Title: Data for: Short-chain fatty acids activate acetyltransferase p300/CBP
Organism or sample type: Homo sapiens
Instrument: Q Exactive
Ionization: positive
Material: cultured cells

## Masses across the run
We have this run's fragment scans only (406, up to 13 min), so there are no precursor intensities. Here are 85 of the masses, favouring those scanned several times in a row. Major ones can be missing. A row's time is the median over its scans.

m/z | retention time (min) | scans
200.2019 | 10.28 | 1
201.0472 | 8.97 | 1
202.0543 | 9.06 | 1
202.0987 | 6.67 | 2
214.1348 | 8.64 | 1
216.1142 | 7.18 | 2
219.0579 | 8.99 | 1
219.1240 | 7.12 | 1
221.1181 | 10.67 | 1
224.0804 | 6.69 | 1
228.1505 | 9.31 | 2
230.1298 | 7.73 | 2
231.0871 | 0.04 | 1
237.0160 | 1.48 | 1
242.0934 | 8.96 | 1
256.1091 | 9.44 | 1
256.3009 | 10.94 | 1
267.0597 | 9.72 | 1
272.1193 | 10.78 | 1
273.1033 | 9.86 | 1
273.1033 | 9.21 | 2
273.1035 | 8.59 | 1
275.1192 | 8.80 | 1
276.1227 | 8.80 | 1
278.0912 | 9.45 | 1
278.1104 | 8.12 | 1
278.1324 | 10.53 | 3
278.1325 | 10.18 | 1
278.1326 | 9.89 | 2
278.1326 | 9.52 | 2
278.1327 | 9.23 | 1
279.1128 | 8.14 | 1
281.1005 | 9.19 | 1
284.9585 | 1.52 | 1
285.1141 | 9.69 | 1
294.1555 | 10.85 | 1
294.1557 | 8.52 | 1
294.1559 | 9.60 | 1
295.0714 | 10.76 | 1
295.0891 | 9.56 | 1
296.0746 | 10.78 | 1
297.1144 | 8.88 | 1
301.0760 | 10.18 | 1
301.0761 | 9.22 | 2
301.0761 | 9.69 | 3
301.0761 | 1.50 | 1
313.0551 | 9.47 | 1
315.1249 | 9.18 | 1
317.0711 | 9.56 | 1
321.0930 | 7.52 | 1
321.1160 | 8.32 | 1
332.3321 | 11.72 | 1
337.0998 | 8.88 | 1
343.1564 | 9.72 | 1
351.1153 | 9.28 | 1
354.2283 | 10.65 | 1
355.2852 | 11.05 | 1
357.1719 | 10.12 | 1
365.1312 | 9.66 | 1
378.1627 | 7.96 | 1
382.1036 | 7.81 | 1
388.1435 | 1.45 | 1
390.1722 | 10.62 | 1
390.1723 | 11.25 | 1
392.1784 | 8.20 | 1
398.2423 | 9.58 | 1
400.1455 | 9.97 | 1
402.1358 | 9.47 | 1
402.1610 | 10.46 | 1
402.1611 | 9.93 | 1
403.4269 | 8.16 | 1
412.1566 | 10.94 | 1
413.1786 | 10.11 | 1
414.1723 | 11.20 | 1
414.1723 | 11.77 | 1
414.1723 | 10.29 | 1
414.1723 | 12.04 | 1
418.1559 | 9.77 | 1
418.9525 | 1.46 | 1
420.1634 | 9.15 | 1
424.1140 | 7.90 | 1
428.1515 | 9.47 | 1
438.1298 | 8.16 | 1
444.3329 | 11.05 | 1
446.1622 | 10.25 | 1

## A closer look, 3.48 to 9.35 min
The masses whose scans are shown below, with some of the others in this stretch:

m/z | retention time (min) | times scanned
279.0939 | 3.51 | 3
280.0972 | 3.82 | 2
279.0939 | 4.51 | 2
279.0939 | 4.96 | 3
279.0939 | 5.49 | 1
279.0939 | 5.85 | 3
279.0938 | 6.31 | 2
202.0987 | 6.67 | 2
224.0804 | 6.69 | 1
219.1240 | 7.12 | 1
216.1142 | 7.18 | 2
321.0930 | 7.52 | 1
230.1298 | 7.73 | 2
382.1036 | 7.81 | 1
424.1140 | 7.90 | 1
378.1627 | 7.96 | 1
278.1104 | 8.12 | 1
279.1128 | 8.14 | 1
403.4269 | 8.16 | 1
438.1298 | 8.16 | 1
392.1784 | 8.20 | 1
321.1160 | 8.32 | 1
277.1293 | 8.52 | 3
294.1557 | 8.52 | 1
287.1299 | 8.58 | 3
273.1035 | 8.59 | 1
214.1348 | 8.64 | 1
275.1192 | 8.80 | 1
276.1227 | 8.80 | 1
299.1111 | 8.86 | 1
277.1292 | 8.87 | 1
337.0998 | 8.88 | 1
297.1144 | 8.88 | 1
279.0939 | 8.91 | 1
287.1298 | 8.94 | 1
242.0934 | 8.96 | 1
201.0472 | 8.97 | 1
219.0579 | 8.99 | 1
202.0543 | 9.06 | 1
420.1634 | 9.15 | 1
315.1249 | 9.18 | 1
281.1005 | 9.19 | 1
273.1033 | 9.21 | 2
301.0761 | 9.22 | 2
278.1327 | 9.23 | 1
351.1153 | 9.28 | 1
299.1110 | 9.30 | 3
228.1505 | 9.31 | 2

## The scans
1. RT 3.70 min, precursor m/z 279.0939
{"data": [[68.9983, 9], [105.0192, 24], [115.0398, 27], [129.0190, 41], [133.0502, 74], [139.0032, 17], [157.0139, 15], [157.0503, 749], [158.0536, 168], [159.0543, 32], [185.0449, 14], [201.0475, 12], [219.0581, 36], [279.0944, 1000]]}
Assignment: Ion formula probably C18H16OP+.

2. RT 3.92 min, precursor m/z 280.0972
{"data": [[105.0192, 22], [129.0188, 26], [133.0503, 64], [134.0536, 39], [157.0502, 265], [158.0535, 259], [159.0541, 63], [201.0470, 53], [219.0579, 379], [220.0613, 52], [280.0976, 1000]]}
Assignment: Ion formula probably C18H16OP+. What was isolated is the M+1 isotope of that ion.

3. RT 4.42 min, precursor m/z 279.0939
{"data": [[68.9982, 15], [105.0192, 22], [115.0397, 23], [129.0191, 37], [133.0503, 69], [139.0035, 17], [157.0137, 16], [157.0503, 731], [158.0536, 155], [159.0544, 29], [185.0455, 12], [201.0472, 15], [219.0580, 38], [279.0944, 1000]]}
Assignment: Ion formula probably C18H16OP+.

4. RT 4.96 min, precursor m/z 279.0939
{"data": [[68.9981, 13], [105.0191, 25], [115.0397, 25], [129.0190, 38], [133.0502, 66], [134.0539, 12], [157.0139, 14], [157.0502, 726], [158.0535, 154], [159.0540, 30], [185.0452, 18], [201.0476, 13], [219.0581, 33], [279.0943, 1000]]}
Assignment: Ion formula probably C18H16OP+.

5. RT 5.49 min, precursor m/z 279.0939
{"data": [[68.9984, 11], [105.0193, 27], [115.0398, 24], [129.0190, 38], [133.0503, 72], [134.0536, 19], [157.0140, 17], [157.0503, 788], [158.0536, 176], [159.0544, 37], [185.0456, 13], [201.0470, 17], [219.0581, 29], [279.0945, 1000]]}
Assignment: Ion formula probably C18H16OP+.

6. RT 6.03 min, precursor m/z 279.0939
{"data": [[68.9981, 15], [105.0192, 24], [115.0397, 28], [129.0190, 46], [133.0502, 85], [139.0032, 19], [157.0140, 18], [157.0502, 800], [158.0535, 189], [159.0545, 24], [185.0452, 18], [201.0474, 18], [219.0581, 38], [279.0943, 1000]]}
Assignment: Ion formula probably C18H16OP+.

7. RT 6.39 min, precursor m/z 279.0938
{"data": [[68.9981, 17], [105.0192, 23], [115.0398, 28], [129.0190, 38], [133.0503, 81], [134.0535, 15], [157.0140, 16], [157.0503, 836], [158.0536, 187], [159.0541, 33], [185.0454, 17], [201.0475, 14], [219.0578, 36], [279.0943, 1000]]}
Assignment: Ion formula probably C18H16OP+. Much of the strong signal is not assigned to this ion.

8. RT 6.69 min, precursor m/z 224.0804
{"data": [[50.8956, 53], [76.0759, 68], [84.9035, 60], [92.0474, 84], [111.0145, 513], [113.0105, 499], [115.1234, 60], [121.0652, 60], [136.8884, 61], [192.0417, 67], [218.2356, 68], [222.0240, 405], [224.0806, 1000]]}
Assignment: Small ions: 121.0652 C8H9O+, 115.1234 C6H15N2+, 76.0759 C3H10NO+.

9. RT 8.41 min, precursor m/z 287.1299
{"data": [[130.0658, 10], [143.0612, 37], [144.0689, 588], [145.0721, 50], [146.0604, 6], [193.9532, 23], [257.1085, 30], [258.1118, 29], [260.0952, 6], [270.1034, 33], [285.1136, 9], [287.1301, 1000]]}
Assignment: Ion formula probably C18H15N4+.
Fragment ions:
143.0612 = C9H7N2+
144.0689 = C9H8N2+•
270.1034 = C18H12N3+ (loss of NH3)
287.1301 = precursor

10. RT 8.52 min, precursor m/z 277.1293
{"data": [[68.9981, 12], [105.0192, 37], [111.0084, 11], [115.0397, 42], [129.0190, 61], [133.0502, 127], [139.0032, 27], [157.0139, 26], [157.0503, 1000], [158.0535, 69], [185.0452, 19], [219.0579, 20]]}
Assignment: Neutral formula C12H20O7 ([M+H]+); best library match Triethyl citrate, SMILES CCOC(=O)CC(O)(CC(=O)OCC)C(=O)OCC. Compound class: Carboxylic acids and derivatives.
Fragment ions:
105.0192 = C3H5O4+
115.0397 = C5H7O3+

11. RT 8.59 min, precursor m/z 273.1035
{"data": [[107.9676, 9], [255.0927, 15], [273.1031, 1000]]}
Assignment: C18H13N2O+; most likely C18H12N2O as [M+H]+. No structure assigned.
Fragment ions:
255.0927 = C18H11N2+ (loss of H2O)
273.1031 = precursor

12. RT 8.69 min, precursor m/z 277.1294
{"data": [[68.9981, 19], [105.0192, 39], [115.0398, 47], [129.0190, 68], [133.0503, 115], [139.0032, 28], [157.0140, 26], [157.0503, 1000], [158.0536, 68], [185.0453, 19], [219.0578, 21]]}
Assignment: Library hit: Triethyl citrate; C12H20O7; [M+H]+; CCOC(=O)CC(O)(CC(=O)OCC)C(=O)OCC. Compound class: Carboxylic acids and derivatives.
Fragment ions:
105.0192 = C3H5O4+
115.0398 = C5H7O3+

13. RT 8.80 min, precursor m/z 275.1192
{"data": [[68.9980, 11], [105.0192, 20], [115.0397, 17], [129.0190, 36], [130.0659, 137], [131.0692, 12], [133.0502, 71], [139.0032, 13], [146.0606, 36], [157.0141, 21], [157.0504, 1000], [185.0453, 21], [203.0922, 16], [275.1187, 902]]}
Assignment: Small ions: 130.0659 C9H8N+.

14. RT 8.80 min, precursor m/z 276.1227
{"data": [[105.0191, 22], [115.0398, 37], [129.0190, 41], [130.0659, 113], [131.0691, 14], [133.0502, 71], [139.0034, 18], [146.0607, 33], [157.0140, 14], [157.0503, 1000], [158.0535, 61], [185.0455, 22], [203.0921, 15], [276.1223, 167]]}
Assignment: Ion formula probably C13H19NNaO4+.
Fragment ions:
130.0659 = C9H8N+
276.1223 = precursor

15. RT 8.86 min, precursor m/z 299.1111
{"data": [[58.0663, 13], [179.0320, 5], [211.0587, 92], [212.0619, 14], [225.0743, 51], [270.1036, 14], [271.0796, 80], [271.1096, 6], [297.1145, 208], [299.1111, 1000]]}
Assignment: Ion formula C12H20NaO7+; adduct and structure open. Likely class: Carboxylic acids and derivatives.
Fragment ions:
211.0587 = C8H12NaO5+ (loss of C4H8O2)
225.0743 = C9H14NaO5+ (loss of C3H6O2)
271.0796 = C10H16NaO7+ (loss of C2H4)
299.1111 = precursor

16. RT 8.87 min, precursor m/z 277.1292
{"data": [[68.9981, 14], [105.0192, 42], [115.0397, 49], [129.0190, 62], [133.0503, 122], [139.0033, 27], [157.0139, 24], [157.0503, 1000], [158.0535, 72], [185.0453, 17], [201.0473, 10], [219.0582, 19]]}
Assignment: C12H20O7, seen as [M+H]+. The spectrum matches Triethyl citrate, CCOC(=O)CC(O)(CC(=O)OCC)C(=O)OCC (MSI level 2). Belongs to Organic acids and derivatives > Carboxylic acids and derivatives.
Fragment ions:
105.0192 = C3H5O4+
115.0397 = C5H7O3+

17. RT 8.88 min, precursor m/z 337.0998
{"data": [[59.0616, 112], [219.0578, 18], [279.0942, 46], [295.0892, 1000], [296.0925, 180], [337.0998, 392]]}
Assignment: Tentative formulas, best first: C20H18O3P+, score 0.51. Mass differences fit C2H2O to 295.0892.

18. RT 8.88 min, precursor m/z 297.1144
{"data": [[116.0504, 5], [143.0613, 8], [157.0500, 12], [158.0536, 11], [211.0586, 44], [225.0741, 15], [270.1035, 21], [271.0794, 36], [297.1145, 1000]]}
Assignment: Mass differences fit HCN to 270.1035. Small ions: 143.0613 C9H7N2+, 116.0504 C8H6N+.

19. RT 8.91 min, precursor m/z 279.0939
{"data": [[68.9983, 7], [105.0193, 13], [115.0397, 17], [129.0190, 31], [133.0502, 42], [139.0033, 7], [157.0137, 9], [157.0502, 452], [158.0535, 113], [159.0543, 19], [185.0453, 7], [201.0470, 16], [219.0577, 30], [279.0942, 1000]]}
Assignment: Ion formula probably C18H16OP+.

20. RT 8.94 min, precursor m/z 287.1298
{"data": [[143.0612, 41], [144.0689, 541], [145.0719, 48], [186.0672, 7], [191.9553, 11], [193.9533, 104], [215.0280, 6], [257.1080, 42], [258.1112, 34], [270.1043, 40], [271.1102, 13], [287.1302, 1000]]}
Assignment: Ion formula probably C18H15N4+.
Fragment ions:
143.0612 = C9H7N2+
144.0689 = C9H8N2+•
270.1043 = C18H12N3+ (loss of NH3)
287.1302 = precursor

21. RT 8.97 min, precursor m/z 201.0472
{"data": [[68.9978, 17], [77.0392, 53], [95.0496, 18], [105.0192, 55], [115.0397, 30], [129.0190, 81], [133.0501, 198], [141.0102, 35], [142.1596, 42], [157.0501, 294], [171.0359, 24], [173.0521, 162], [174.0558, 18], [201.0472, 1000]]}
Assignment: Ion formula probably C12H10OP+. This scan alone may not settle the call.

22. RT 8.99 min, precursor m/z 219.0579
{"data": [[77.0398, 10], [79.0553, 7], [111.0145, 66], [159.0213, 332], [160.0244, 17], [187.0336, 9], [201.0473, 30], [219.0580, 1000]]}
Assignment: Ion formula probably C12H12O2P+.

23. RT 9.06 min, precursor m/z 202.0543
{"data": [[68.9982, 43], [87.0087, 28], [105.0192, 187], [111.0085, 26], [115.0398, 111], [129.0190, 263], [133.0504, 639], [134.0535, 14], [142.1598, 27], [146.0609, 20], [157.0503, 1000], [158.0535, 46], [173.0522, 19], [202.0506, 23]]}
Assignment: Small ions: 115.0398 C5H7O3+.

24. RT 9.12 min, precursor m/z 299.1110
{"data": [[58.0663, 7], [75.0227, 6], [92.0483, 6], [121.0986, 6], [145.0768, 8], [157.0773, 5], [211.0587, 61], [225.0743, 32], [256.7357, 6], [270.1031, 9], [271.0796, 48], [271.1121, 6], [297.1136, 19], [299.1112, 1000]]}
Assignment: [M+Na]+ of C12H20O7: Triethyl citrate, CCOC(=O)CC(O)(CC(=O)OCC)C(=O)OCC. Likely class: Carboxylic acids and derivatives.
Possible structures for C12H20O7 [M+Na]+ (probability):
Triethyl citrate, CCOC(=O)CC(O)(CC(=O)OCC)C(=O)OCC (92%)
something else (8%)
Fragment ions:
211.0587 = C8H12NaO5+ (loss of C4H8O2)
225.0743 = C9H14NaO5+ (loss of C3H6O2)
271.0796 = C10H16NaO7+ (loss of C2H4)
299.1112 = precursor

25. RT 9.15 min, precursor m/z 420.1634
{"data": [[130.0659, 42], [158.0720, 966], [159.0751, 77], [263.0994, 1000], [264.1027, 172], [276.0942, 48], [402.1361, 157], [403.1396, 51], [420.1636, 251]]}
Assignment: Tentative formulas, best first: C20H27ClN5OS+, score 0.21. Small ions: 158.0720 C9H8N3+.

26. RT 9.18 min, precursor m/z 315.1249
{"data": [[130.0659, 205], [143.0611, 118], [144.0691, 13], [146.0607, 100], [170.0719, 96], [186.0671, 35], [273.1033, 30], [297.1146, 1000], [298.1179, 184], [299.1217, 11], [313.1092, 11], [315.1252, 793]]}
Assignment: C19H15N4O+; most likely C19H14N4O as [M+H]+. No structure assigned.
Possible structures for C19H14N4O [M+H]+ (probability):
O=C(NNc1ccc2ccccc2n1)c1ccc2ccccc2n1 (in silico) (16%)
something else (84%)
Fragment ions:
130.0659 = C9H8N+
143.0611 = C9H7N2+
146.0607 = C9H8NO+
170.0719 = C10H8N3+
297.1146 = C19H13N4+ (loss of H2O)
315.1252 = precursor

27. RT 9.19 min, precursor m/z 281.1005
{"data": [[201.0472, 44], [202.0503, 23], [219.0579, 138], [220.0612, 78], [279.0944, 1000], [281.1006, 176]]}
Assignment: Ion formula probably C12H18NaO6+. This ion alone may not settle the call.

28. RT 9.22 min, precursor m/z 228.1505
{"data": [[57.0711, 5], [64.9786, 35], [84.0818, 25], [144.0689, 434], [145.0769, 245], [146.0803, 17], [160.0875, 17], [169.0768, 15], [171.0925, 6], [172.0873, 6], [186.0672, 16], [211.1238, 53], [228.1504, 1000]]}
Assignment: C14H18N3+; most likely C14H17N3 as [M+H]+. No structure assigned. Likely class: Quinolines and derivatives.
Fragment ions:
84.0818 = C5H10N+
144.0689 = C9H8N2+•
145.0769 = C9H9N2+ (loss of C5H9N)
211.1238 = C14H15N2+ (loss of NH3)
228.1504 = precursor

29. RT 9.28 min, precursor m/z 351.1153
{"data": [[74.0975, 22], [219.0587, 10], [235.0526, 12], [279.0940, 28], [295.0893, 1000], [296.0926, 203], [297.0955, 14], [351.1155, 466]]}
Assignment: Tentative formulas, best first: C21H20O3P+, score 0.25; C18H20N2NaO2S+, score 0.09.

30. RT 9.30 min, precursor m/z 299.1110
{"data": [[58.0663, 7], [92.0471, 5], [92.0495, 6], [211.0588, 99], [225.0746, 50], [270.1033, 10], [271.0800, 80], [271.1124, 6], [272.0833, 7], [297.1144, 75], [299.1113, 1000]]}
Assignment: [M+Na]+ of C12H20O7: Triethyl citrate, CCOC(=O)CC(O)(CC(=O)OCC)C(=O)OCC. Likely class: Carboxylic acids and derivatives.
Possible structures for C12H20O7 [M+Na]+ (probability):
Triethyl citrate, CCOC(=O)CC(O)(CC(=O)OCC)C(=O)OCC (95%)
something else (5%)
Fragment ions:
211.0588 = C8H12NaO5+ (loss of C4H8O2)
225.0746 = C9H14NaO5+ (loss of C3H6O2)
271.0800 = C10H16NaO7+ (loss of C2H4)
299.1113 = precursor

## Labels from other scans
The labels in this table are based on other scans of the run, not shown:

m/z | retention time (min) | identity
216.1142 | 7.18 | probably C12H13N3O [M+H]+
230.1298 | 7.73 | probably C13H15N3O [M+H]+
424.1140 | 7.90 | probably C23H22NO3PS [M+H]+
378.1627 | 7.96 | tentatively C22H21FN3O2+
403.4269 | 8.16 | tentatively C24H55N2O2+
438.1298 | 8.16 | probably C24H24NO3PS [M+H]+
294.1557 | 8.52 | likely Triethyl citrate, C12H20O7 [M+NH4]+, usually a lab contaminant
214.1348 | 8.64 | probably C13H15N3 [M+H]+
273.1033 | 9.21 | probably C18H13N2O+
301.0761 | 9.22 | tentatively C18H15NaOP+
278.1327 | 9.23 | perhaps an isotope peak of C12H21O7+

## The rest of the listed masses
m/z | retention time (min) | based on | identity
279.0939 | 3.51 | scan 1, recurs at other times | tentatively C18H16OP+ (perhaps background, or a peak's tail)
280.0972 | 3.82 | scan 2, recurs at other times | perhaps an isotope peak of C18H16OP+ (perhaps background, or a peak's tail)
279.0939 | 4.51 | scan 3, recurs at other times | tentatively C18H16OP+ (perhaps background, or a peak's tail)
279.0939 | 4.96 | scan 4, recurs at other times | tentatively C18H16OP+ (perhaps background, or a peak's tail)
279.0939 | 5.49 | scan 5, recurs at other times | tentatively C18H16OP+ (perhaps background, or a peak's tail)
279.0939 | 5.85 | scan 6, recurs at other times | tentatively C18H16OP+ (perhaps background, or a peak's tail)
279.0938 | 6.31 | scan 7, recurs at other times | tentatively C18H16OP+ (the spectrum may be mixed) (perhaps background, or a peak's tail)
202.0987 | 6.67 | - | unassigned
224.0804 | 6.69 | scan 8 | unassigned
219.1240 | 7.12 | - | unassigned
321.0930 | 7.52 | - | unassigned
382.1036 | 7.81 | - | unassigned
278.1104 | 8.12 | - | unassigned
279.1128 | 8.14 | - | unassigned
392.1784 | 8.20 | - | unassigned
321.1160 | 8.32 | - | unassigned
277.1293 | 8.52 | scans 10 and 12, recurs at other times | putatively Triethyl citrate, C12H20O7 [M+H]+, usually a lab contaminant (perhaps background, or a peak's tail)
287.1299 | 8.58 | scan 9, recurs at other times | tentatively C18H15N4+ (perhaps background, or a peak's tail)
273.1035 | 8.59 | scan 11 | probably C18H12N2O [M+H]+
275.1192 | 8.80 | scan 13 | unassigned
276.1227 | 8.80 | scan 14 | tentatively C13H19NNaO4+
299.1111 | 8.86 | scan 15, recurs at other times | C12H20NaO7+ (perhaps background, or a peak's tail)
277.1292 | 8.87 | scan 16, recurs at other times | putatively Triethyl citrate, C12H20O7 [M+H]+, usually a lab contaminant (perhaps background, or a peak's tail)
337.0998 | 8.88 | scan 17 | unassigned
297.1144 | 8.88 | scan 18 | unassigned
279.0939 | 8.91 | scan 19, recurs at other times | tentatively C18H16OP+ (perhaps background, or a peak's tail)
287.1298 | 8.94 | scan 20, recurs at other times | tentatively C18H15N4+ (perhaps background, or a peak's tail)
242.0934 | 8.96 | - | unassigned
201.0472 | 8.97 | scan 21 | tentatively C12H10OP+
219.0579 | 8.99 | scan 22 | tentatively C12H12O2P+
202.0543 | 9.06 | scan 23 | unassigned
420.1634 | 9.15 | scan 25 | unassigned
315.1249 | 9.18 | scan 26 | probably C19H14N4O [M+H]+
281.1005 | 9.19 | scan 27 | tentatively C12H18NaO6+
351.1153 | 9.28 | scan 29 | unassigned
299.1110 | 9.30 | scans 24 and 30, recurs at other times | Triethyl citrate, C12H20O7 [M+Na]+, usually a lab contaminant (perhaps background, or a peak's tail)
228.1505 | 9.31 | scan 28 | probably C14H17N3 [M+H]+